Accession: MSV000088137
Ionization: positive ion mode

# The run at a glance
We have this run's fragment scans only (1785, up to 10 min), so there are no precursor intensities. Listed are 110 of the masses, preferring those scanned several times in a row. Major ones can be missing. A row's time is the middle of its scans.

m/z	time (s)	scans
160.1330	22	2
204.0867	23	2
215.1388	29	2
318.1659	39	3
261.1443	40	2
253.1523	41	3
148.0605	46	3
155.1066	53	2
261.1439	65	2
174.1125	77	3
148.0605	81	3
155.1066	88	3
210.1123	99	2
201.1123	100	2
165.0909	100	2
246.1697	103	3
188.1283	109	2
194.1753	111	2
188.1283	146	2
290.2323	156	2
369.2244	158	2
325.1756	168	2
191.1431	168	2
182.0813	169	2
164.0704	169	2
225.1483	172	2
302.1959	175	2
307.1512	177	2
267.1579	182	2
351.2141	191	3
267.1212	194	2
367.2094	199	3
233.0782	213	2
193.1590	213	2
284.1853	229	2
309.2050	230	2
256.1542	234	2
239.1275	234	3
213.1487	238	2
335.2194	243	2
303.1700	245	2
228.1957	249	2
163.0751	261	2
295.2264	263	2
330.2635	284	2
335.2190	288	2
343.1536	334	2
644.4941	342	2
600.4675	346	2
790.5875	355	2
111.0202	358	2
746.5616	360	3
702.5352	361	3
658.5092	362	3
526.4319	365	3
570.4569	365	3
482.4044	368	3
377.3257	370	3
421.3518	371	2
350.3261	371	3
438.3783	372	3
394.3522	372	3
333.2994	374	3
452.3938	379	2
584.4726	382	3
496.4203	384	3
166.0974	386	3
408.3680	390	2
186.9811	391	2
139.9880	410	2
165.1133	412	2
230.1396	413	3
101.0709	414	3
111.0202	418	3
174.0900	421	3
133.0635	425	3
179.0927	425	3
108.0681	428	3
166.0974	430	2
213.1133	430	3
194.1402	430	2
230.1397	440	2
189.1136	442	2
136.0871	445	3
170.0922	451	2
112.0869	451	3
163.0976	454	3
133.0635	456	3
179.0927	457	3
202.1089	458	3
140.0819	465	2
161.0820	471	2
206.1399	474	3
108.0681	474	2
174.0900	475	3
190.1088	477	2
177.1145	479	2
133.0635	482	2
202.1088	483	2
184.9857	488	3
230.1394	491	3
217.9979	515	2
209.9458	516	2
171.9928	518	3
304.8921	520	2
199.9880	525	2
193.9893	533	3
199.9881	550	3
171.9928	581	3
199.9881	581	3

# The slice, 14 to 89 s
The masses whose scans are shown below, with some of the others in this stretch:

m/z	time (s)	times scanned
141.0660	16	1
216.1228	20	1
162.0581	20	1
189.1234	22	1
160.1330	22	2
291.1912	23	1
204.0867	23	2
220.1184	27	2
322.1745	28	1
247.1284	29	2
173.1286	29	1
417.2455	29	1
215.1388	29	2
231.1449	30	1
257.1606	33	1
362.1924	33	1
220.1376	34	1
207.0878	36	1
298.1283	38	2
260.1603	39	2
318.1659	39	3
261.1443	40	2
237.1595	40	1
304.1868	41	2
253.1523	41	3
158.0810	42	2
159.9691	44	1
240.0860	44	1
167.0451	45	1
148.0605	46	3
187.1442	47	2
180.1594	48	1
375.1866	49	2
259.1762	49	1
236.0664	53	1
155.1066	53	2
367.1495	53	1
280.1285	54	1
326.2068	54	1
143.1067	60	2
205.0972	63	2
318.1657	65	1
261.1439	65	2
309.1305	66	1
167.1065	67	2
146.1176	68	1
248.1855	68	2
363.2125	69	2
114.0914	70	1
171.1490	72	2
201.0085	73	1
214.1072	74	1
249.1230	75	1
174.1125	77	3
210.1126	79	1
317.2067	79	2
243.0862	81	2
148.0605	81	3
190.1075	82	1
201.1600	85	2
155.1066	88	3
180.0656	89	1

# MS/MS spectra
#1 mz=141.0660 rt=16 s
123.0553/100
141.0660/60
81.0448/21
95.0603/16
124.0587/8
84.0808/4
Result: The ion is C6H9N2O2+. Estimated probability 1.00. Likely class: Azoles.
Assigned peaks: 81.0448 = C4H5N2+ loss of C2H4O2; 95.0603 = C5H7N2+ loss of CH2O2; 123.0553 = C6H7N2O+ loss of H2O; 141.0660 = C6H9N2O2+ precursor

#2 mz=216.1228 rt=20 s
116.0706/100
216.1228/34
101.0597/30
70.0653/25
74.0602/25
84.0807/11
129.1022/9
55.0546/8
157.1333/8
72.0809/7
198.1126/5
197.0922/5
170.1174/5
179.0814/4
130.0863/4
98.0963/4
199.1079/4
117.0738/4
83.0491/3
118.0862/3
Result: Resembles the [M+H]+ spectrum of H-thr-pro-oh (CC(O)C(N)C(=O)N1CCCC1C(=O)O, m/z 217.1183); the precursor differs by +CH -N. That gives C10H17NO4 ([M+H]+). Treat the relationship as a lead only.
Assigned peaks: 55.0546 = C4H7+; 70.0653 = C4H8N+; 72.0809 = C4H10N+; 74.0602 = C3H8NO+; 83.0491 = C5H7O+; 84.0807 = C5H10N+; 101.0597 = C5H9O2+; 116.0706 = C5H10NO2+; 130.0863 = C6H12NO2+ loss of C4H6O2; 170.1174 = C9H16NO2+ loss of CH2O2; 198.1126 = C10H16NO3+ loss of H2O; 216.1228 = C10H18NO4+ precursor

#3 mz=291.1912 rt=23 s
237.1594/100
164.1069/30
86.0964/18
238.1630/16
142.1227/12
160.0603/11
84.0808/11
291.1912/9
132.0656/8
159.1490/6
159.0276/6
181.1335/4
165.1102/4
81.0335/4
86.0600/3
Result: Tentative composition C13H27N2O5+. Estimated probability 0.51.
Candidates for C13H26N2O5 [M+H]+, with the chance of each: 0.13 CCC(=O)NCCCCCNCC(=O)C(O)C(O)CO (in silico); 0.87 something else
Assigned peaks: 84.0808 = C5H10N+; 86.0964 = C5H12N+; 132.0656 = C5H10NO3+; 142.1227 = C8H16NO+; 159.1490 = C8H19N2O+; 160.0603 = C6H10NO4+; 164.1069 = C10H14NO+; 181.1335 = C10H17N2O+; 237.1594 = C13H21N2O2+ loss of 3 H2O; 291.1912 = C13H27N2O5+ precursor

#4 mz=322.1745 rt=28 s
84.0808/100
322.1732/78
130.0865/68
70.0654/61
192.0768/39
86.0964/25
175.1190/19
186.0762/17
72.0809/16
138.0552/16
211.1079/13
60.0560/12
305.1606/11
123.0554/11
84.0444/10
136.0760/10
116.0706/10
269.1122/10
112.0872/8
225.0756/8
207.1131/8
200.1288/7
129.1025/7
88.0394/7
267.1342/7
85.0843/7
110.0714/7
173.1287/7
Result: Small ions: 173.1287 C8H17N2O2+, 138.0552 C7H8NO2+, 136.0760 C8H10NO+, 130.0865 C6H12NO2+, 129.1025 C6H13N2O+, 123.0554 C6H7N2O+, 116.0706 C5H10NO2+, 112.0872 C5H10N3+, 110.0714 C5H8N3+, 88.0394 C3H6NO2+, 86.0964 C5H12N+, 84.0808 C5H10N+, 84.0444 C4H6NO+, 72.0809 C4H10N+, 70.0654 C4H8N+.

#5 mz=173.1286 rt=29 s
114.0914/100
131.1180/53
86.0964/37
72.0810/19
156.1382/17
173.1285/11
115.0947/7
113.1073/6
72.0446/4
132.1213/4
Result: The ion is C8H17N2O2+. Estimated probability 1.00. Likely class: Carboxylic acids and derivatives. May be an in-source fragment.
Assigned peaks: 72.0810 = C4H10N+; 86.0964 = C5H12N+ loss of C3H5NO2; 113.1073 = C6H13N2+ loss of C2H4O2; 114.0914 = C6H12NO+ loss of C2H5NO; 131.1180 = C6H15N2O+ loss of C2H2O; 173.1285 = C8H17N2O2+ precursor

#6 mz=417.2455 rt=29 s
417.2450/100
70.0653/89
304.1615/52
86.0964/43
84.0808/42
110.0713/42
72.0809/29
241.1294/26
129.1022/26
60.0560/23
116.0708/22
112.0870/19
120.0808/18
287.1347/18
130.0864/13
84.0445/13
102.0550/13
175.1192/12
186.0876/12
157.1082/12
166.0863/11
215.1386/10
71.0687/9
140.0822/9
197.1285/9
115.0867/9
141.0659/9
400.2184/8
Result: Likely formula C17H32N6O6 ([M+H]+, ion C17H33N6O6+). Estimated probability 0.94.
Assigned peaks: 70.0653 = C4H8N+; 72.0809 = C4H10N+; 84.0445 = C4H6NO+; 84.0808 = C5H10N+; 86.0964 = C5H12N+; 102.0550 = C4H8NO2+; 110.0713 = C5H8N3+; 112.0870 = C5H10N3+; 115.0867 = C5H11N2O+; 116.0708 = C5H10NO2+; 120.0808 = C8H10N+; 129.1022 = C6H13N2O+; 130.0864 = C6H12NO2+; 140.0822 = C6H10N3O+; 141.0659 = C6H9N2O2+; 157.1082 = C6H13N4O+; 166.0863 = C9H12NO2+; 175.1192 = C6H15N4O2+; 186.0876 = C7H12N3O3+; 197.1285 = C10H17N2O2+; 215.1386 = C10H19N2O3+; 241.1294 = C10H17N4O3+; 287.1347 = C11H19N4O5+; 304.1615 = C11H22N5O5+; 400.2184 = C17H30N5O6+ loss of NH3; 417.2450 = C17H33N6O6+ precursor

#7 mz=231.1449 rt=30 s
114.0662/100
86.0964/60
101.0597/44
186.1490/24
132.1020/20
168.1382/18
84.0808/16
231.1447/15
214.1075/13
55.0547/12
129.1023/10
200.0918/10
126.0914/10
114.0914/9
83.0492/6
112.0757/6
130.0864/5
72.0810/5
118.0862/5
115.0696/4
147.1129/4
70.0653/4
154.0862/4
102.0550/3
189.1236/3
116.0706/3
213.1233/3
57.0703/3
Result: Likely formula C9H18N4O3 ([M+H]+, ion C9H19N4O3+). Estimated probability 0.94. Likely class: Carboxylic acids and derivatives.
Candidates for C9H18N4O3 [M+H]+, with the chance of each: 0.18 CC(C)C(NC(=O)CN(C)C(=N)N)C(=O)O; 0.04 CC(NC(=N)N)C(=O)NC(C(=O)O)C(C)C (in silico); 0.78 something else
Assigned peaks: 55.0547 = C4H7+; 72.0810 = C4H10N+; 83.0492 = C5H7O+; 84.0808 = C5H10N+; 86.0964 = C5H12N+; 101.0597 = C5H9O2+; 112.0757 = C6H10NO+; 114.0662 = C4H8N3O+; 114.0914 = C6H12NO+; 118.0862 = C5H12NO2+; 126.0914 = C7H12NO+; 129.1023 = C6H13N2O+; 130.0864 = C6H12NO2+; 132.1020 = C6H14NO2+ loss of C3H5N3O; 231.1447 = C9H19N4O3+ precursor

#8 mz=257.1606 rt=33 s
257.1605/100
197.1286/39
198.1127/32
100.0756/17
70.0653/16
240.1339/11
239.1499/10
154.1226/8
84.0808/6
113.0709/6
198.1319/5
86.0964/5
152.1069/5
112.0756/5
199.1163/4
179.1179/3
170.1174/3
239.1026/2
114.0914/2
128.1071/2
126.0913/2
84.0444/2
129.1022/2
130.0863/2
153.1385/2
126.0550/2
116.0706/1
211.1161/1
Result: Likely formula C11H20N4O3 ([M+H]+, ion C11H21N4O3+). Estimated probability 0.86.
Assigned peaks: 70.0653 = C4H8N+; 84.0444 = C4H6NO+; 84.0808 = C5H10N+; 86.0964 = C5H12N+; 100.0756 = C5H10NO+; 112.0756 = C6H10NO+; 113.0709 = C5H9N2O+; 114.0914 = C6H12NO+; 126.0550 = C6H8NO2+; 126.0913 = C7H12NO+; 128.1071 = C7H14NO+; 129.1022 = C6H13N2O+; 130.0863 = C6H12NO2+; 152.1069 = C9H14NO+; 153.1385 = C9H17N2+; 154.1226 = C9H16NO+; 170.1174 = C9H16NO2+ loss of C2H5N3O; 179.1179 = C10H15N2O+ loss of CH6N2O2; 197.1286 = C10H17N2O2+ loss of CH4N2O; 198.1127 = C10H16NO3+ loss of CH5N3; 239.1499 = C11H19N4O2+ loss of H2O; 240.1339 = C11H18N3O3+ loss of NH3; 257.1605 = C11H21N4O3+ precursor

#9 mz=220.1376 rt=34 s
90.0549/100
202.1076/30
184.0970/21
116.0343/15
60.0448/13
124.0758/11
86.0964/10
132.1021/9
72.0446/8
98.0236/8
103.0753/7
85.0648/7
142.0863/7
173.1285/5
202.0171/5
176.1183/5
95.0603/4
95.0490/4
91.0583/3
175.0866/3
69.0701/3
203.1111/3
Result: Likely formula C9H18N2O4 ([M+H]+, ion C9H19N2O4+). What was isolated is the M+1 isotope of that ion. Estimated probability 0.88.

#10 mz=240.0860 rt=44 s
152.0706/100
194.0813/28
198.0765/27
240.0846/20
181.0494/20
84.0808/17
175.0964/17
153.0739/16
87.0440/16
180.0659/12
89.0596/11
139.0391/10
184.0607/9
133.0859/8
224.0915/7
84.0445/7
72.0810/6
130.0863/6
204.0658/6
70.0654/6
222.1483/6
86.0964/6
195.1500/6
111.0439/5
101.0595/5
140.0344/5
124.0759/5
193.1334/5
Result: Tentative: N-Acetyl-3-hydroxy-L-tyrosine (C11H13NO5, [M+H]+), O=C(C)NC(Cc1ccc(O)c(O)c1)C(=O)O, or a close isomer.
Assigned peaks: 70.0654 = C4H8N+; 72.0810 = C4H10N+; 84.0445 = C4H6NO+; 84.0808 = C5H10N+; 87.0440 = C4H7O2+; 139.0391 = C7H7O3+; 152.0706 = C8H10NO2+ loss of C3H4O3; 180.0659 = C9H10NO3+ loss of C2H4O2; 181.0494 = C9H9O4+ loss of C2H5NO; 194.0813 = C10H12NO3+ loss of CH2O2; 198.0765 = C9H12NO4+ loss of C2H2O; 204.0658 = C11H10NO3+ loss of 2 H2O; 240.0846 = C11H14NO5+ precursor

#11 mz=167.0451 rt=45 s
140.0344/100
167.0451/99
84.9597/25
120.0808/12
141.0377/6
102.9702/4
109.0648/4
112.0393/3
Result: Likely formula C7H6N2O3 ([M+H]+, ion C7H7N2O3+). Estimated probability 0.98.
Candidates for C7H6N2O3 [M+H]+, with the chance of each: 0.12 6-carbamoylpyridine-2-carboxylic acid, NC(=O)c1cccc(C(=O)O)n1; 0.08 2-carbamoylpyridine-4-carboxylic acid, NC(=O)c1cc(C(=O)O)ccn1; 0.80 something else
Assigned peaks: 140.0344 = C6H6NO3+ loss of HCN; 167.0451 = C7H7N2O3+ precursor

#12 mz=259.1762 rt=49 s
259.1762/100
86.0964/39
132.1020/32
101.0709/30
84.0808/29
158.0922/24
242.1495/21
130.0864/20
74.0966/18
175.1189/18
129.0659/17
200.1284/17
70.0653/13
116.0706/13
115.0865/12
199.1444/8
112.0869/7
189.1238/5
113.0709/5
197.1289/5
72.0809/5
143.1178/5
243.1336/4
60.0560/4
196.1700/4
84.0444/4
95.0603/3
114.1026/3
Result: Likely formula C11H22N4O3 ([M+H]+, ion C11H23N4O3+). Estimated probability 0.94.
Assigned peaks: 70.0653 = C4H8N+; 72.0809 = C4H10N+; 74.0966 = C4H12N+; 84.0444 = C4H6NO+; 84.0808 = C5H10N+; 86.0964 = C5H12N+; 95.0603 = C5H7N2+; 101.0709 = C4H9N2O+; 112.0869 = C5H10N3+; 113.0709 = C5H9N2O+; 114.1026 = C5H12N3+; 115.0865 = C5H11N2O+; 116.0706 = C5H10NO2+; 129.0659 = C5H9N2O2+; 130.0864 = C6H12NO2+; 132.1020 = C6H14NO2+; 143.1178 = C7H15N2O+; 158.0922 = C6H12N3O2+; 175.1189 = C6H15N4O2+ loss of C5H8O; 189.1238 = C8H17N2O3+ loss of C3H6N2; 197.1289 = C10H17N2O2+ loss of CH6N2O; 199.1444 = C10H19N2O2+ loss of CH4N2O; 200.1284 = C10H18NO3+ loss of CH5N3; 242.1495 = C11H20N3O3+ loss of NH3; 259.1762 = C11H23N4O3+ precursor

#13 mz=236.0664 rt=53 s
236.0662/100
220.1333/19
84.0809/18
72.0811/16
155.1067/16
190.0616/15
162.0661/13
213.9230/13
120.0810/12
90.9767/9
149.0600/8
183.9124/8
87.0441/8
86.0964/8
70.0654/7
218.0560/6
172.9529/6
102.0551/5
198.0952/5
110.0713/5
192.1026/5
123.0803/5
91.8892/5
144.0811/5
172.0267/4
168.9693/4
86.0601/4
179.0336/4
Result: Tentative composition C10H10N3O4+. This scan alone may not settle the call.

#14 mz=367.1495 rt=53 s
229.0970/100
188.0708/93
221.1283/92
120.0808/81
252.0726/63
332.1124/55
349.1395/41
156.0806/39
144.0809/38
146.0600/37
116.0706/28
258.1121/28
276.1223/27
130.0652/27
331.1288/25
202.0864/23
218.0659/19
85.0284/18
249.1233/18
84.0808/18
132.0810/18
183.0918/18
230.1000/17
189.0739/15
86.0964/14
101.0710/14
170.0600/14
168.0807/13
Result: Likely formula C17H22N2O7 ([M+H]+, ion C17H23N2O7+). Estimated probability 0.96.
Candidates for C17H22N2O7 [M+H]+, with the chance of each: 0.09 1-beta-D-Glucopyranosyl-L-tryptophan, NC(Cc1cn(C2OC(CO)C(O)C(O)C2O)c2ccccc12)C(=O)O; 0.06 Tryptophan 2-C-mannoside, NC(Cc1c(C2OC(CO)C(O)C(O)C2O)[nH]c2ccccc12)C(=O)O; 0.85 something else
Assigned peaks: 84.0808 = C5H10N+; 85.0284 = C4H5O2+; 86.0964 = C5H12N+; 101.0710 = C4H9N2O+; 116.0706 = C5H10NO2+; 120.0808 = C8H10N+; 130.0652 = C9H8N+; 132.0810 = C9H10N+; 144.0809 = C10H10N+; 146.0600 = C9H8NO+; 156.0806 = C11H10N+; 168.0807 = C12H10N+; 170.0600 = C11H8NO+; 183.0918 = C12H11N2+; 188.0708 = C11H10NO2+; 202.0864 = C12H12NO2+; 218.0659 = C8H12NO6+; 221.1283 = C12H17N2O2+; 229.0970 = C13H13N2O2+; 249.1233 = C13H17N2O3+; 258.1121 = C15H16NO3+; 276.1223 = C15H18NO4+ loss of C2H5NO3; 331.1288 = C17H19N2O5+ loss of 2 H2O; 332.1124 = C17H18NO6+ loss of H2O + NH3; 349.1395 = C17H21N2O6+ loss of H2O

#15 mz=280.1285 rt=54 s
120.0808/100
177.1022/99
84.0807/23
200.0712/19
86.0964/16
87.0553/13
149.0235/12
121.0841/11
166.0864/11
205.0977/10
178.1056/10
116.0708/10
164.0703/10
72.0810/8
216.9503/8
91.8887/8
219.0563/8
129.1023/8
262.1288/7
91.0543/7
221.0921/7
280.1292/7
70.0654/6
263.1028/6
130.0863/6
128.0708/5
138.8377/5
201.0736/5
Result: Likely formula C13H17N3O4 ([M+H]+, ion C13H18N3O4+). Estimated probability 0.96. Likely class: Carboxylic acids and derivatives.
Candidates for C13H17N3O4 [M+H]+, with the chance of each: 0.12 asparaginyl-phenylalanine, NC(=O)CC(N)C(=O)NC(Cc1ccccc1)C(=O)O; 0.05 Gly-Phe-Gly, NCC(=O)NC(Cc1ccccc1)C(=O)NCC(=O)O; 0.83 something else
Assigned peaks: 70.0654 = C4H8N+; 72.0810 = C4H10N+; 84.0807 = C5H10N+; 86.0964 = C5H12N+; 87.0553 = C3H7N2O+; 91.0543 = C7H7+; 116.0708 = C5H10NO2+; 120.0808 = C8H10N+; 128.0708 = C6H10NO2+; 129.1023 = C6H13N2O+; 130.0863 = C6H12NO2+; 149.0235 = C8H5O3+; 164.0703 = C9H10NO2+; 166.0864 = C9H12NO2+; 177.1022 = C10H13N2O+; 200.0712 = C12H10NO2+; 205.0977 = C11H13N2O2+ loss of C2H5NO2; 221.0921 = C11H13N2O3+ loss of C2H5NO; 263.1028 = C13H15N2O4+ loss of NH3; 280.1292 = C13H18N3O4+ precursor

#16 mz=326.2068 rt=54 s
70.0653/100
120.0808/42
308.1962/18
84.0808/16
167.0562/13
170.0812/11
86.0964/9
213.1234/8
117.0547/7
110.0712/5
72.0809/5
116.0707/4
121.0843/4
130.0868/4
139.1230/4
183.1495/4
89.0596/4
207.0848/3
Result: Likely formula C16H27N3O4 ([M+H]+, ion C16H28N3O4+). Estimated probability 0.84.
Candidates for C16H27N3O4 [M+H]+, with the chance of each: 0.18 Ile-Pro-Pro, CCC(C)C(N)C(=O)N1CCCC1C(=O)N1CCCC1C(=O)O; 0.11 Leu-Pro-Pro, CC(C)CC(N)C(=O)N1CCCC1C(=O)N1CCCC1C(=O)O; 0.03 Pro-Ile-Pro, CCC(C)C(NC(=O)C1CCCN1)C(=O)N1CCCC1C(=O)O; 0.68 something else
Assigned peaks: 70.0653 = C4H8N+; 72.0809 = C4H10N+; 84.0808 = C5H10N+; 86.0964 = C5H12N+; 110.0712 = C5H8N3+; 116.0707 = C5H10NO2+; 117.0547 = C5H9O3+; 120.0808 = C8H10N+; 130.0868 = C6H12NO2+; 170.0812 = C8H12NO3+; 213.1234 = C10H17N2O3+; 308.1962 = C16H26N3O3+ loss of H2O

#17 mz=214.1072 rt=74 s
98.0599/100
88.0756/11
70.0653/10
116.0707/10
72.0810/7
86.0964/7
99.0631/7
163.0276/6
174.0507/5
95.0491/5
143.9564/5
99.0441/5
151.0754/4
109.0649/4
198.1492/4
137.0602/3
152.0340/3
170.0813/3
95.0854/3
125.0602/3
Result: The ion is C10H16NO4+. Estimated probability 0.99.
Assigned peaks: 70.0653 = C4H8N+; 72.0810 = C4H10N+; 86.0964 = C5H12N+; 88.0756 = C4H10NO+; 95.0491 = C6H7O+; 98.0599 = C5H8NO+; 99.0441 = C5H7O2+; 116.0707 = C5H10NO2+ loss of C5H6O2

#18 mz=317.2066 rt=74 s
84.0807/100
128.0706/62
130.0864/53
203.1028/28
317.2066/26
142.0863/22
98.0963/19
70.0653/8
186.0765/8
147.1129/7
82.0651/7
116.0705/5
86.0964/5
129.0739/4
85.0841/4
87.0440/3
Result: Likely formula C15H28N2O5 ([M+H]+, ion C15H29N2O5+). Estimated probability 0.87. Likely class: Carboxylic acids and derivatives.
Assigned peaks: 70.0653 = C4H8N+; 82.0651 = C5H8N+; 84.0807 = C5H10N+; 86.0964 = C5H12N+; 98.0963 = C6H12N+; 116.0705 = C5H10NO2+; 128.0706 = C6H10NO2+; 130.0864 = C6H12NO2+; 142.0863 = C7H12NO2+; 147.1129 = C6H15N2O2+; 186.0765 = C8H12NO4+; 203.1028 = C8H15N2O4+; 317.2066 = C15H29N2O5+ precursor

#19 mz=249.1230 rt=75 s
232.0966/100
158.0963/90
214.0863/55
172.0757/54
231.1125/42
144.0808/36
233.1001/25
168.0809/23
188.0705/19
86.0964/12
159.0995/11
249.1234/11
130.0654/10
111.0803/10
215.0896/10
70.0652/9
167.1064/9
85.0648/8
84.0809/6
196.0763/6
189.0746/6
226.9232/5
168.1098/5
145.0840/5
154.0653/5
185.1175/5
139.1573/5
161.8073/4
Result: The ion is C13H17N2O3+. Estimated probability 0.94.
Candidates for C13H16N2O3 [M+H]+, with the chance of each: 0.20 2-amino-3-[2-(2-hydroxyethyl)-1H-indol-3-yl]propanoic acid, NC(Cc1c(CCO)[nH]c2ccccc12)C(=O)O; 0.80 something else
Assigned peaks: 70.0652 = C4H8N+; 84.0809 = C5H10N+; 85.0648 = C5H9O+; 86.0964 = C5H12N+; 111.0803 = C7H11O+; 130.0654 = C9H8N+; 144.0808 = C10H10N+; 154.0653 = C11H8N+; 158.0963 = C11H12N+ loss of C2H5NO3; 167.1064 = C10H15O2+ loss of C3H2N2O; 168.0809 = C12H10N+; 172.0757 = C11H10NO+ loss of C2H7NO2; 188.0705 = C11H10NO2+ loss of C2H7NO; 196.0763 = C13H10NO+ loss of 2 H2O + NH3; 214.0863 = C13H12NO2+ loss of H2O + NH3; 231.1125 = C13H15N2O2+ loss of H2O; 232.0966 = C13H14NO3+ loss of NH3; 249.1234 = C13H17N2O3+ precursor

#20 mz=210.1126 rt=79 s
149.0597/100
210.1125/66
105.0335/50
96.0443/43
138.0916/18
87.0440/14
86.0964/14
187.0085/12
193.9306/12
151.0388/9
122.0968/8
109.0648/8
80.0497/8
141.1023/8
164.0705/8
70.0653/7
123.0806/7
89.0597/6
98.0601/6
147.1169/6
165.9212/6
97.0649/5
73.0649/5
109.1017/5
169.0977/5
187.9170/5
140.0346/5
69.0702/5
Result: The ion is C11H16NO3+. Estimated probability 0.96.
Candidates for C11H15NO3 [M+H]+, with the chance of each: 0.21 N,N-bis(2-hydroxyethyl)benzamide, O=C(c1ccccc1)N(CCO)CCO; 0.79 something else
Assigned peaks: 69.0702 = C5H9+; 70.0653 = C4H8N+; 73.0649 = C4H9O+; 80.0497 = C5H6N+; 86.0964 = C5H12N+; 87.0440 = C4H7O2+; 96.0443 = C5H6NO+; 97.0649 = C6H9O+; 98.0601 = C5H8NO+; 105.0335 = C7H5O+; 109.0648 = C7H9O+; 109.1017 = C8H13+; 122.0968 = C8H12N+ loss of C3H4O3; 123.0806 = C8H11O+ loss of C3H5NO2; 138.0916 = C8H12NO+ loss of C3H4O2; 140.0346 = C6H6NO3+ loss of C5H10; 149.0597 = C9H9O2+ loss of C2H7NO; 151.0388 = C8H7O3+ loss of C3H9N; 164.0705 = C9H10NO2+ loss of C2H6O; 210.1125 = C11H16NO3+ precursor

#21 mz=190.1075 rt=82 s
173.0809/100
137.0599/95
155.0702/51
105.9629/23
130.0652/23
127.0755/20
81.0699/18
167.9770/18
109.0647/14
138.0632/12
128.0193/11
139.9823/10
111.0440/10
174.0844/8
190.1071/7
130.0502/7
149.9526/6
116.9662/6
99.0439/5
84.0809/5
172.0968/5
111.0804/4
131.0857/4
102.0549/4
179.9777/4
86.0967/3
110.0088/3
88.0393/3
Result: The ion is C8H16NO4+. Estimated probability 1.00.
Assigned peaks: 81.0699 = C6H9+; 99.0439 = C5H7O2+ loss of C3H9NO2; 109.0647 = C7H9O+; 111.0440 = C6H7O2+; 111.0804 = C7H11O+ loss of CH5NO3; 127.0755 = C7H11O2+ loss of CH5NO2; 137.0599 = C8H9O2+ loss of 2 H2O + NH3; 155.0702 = C8H11O3+ loss of H2O + NH3; 172.0968 = C8H14NO3+ loss of H2O; 173.0809 = C8H13O4+ loss of NH3; 190.1071 = C8H16NO4+ precursor

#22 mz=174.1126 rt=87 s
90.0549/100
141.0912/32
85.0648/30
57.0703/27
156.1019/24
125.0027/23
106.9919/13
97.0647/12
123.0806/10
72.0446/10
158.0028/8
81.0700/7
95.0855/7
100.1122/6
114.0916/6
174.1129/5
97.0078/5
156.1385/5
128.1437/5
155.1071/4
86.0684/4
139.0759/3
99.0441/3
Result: Likely formula C8H15NO3 ([M+H]+, ion C8H16NO3+). Estimated probability 0.98.
Assigned peaks: 57.0703 = C4H9+; 72.0446 = C3H6NO+; 81.0700 = C6H9+ loss of C2H7NO3; 85.0648 = C5H9O+ loss of C3H7NO2; 90.0549 = C3H8NO2+ loss of C5H8O; 95.0855 = C7H11+ loss of CH5NO3; 97.0647 = C6H9O+ loss of C2H7NO2; 100.1122 = C6H14N+ loss of C2H2O3; 114.0916 = C6H12NO+ loss of C2H4O2; 156.1019 = C8H14NO2+ loss of H2O; 174.1129 = C8H16NO3+ precursor

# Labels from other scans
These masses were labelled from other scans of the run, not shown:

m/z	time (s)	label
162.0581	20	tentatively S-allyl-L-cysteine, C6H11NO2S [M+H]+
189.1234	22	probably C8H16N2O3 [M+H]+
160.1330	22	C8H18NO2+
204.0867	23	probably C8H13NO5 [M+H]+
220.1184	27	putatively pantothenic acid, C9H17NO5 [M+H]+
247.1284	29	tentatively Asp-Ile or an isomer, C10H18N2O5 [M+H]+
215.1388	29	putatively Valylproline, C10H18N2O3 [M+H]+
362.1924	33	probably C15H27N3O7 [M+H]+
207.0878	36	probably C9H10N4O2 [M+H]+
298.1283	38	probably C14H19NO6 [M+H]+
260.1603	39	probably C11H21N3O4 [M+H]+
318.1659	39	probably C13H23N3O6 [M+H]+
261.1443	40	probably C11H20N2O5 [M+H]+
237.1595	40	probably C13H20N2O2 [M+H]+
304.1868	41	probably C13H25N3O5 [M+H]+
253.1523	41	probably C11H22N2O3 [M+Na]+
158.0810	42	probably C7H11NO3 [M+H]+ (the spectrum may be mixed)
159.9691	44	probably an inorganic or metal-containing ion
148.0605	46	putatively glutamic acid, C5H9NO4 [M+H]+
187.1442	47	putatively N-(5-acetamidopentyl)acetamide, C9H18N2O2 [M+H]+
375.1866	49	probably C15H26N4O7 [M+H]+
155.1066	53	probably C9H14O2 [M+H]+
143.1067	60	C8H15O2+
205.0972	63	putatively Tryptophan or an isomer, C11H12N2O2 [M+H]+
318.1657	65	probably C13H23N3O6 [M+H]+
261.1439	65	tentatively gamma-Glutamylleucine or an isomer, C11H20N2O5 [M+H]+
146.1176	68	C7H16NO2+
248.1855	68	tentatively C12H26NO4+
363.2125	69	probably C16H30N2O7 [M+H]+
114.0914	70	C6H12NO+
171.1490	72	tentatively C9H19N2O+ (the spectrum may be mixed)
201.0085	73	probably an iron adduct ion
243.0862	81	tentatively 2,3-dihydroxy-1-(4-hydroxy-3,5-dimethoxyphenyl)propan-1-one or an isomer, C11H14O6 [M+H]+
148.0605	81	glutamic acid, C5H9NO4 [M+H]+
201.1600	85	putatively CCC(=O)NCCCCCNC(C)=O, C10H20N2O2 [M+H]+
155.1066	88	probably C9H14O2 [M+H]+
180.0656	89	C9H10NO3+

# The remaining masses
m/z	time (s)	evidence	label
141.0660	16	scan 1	C6H9N2O2+
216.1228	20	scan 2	probably C10H17NO4 [M+H]+
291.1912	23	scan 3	tentatively C13H27N2O5+
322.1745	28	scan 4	unlabelled
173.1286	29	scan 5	C8H17N2O2+
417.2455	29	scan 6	probably C17H32N6O6 [M+H]+
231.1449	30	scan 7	probably C9H18N4O3 [M+H]+
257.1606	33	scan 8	probably C11H20N4O3 [M+H]+
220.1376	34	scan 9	perhaps an isotope peak of C9H19N2O4+
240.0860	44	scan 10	tentatively N-Acetyl-3-hydroxy-L-tyrosine or an isomer, C11H13NO5 [M+H]+
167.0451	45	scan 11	probably C7H6N2O3 [M+H]+
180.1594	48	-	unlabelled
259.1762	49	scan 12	probably C11H22N4O3 [M+H]+
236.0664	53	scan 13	tentatively C10H10N3O4+
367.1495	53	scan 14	probably C17H22N2O7 [M+H]+
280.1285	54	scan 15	probably C13H17N3O4 [M+H]+
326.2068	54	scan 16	probably C16H27N3O4 [M+H]+
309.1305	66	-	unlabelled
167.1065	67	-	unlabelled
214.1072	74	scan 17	C10H16NO4+
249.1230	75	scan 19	C13H17N2O3+
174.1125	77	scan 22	probably C8H15NO3 [M+H]+
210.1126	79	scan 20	C11H16NO3+
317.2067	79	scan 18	probably C15H28N2O5 [M+H]+
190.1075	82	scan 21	C8H16NO4+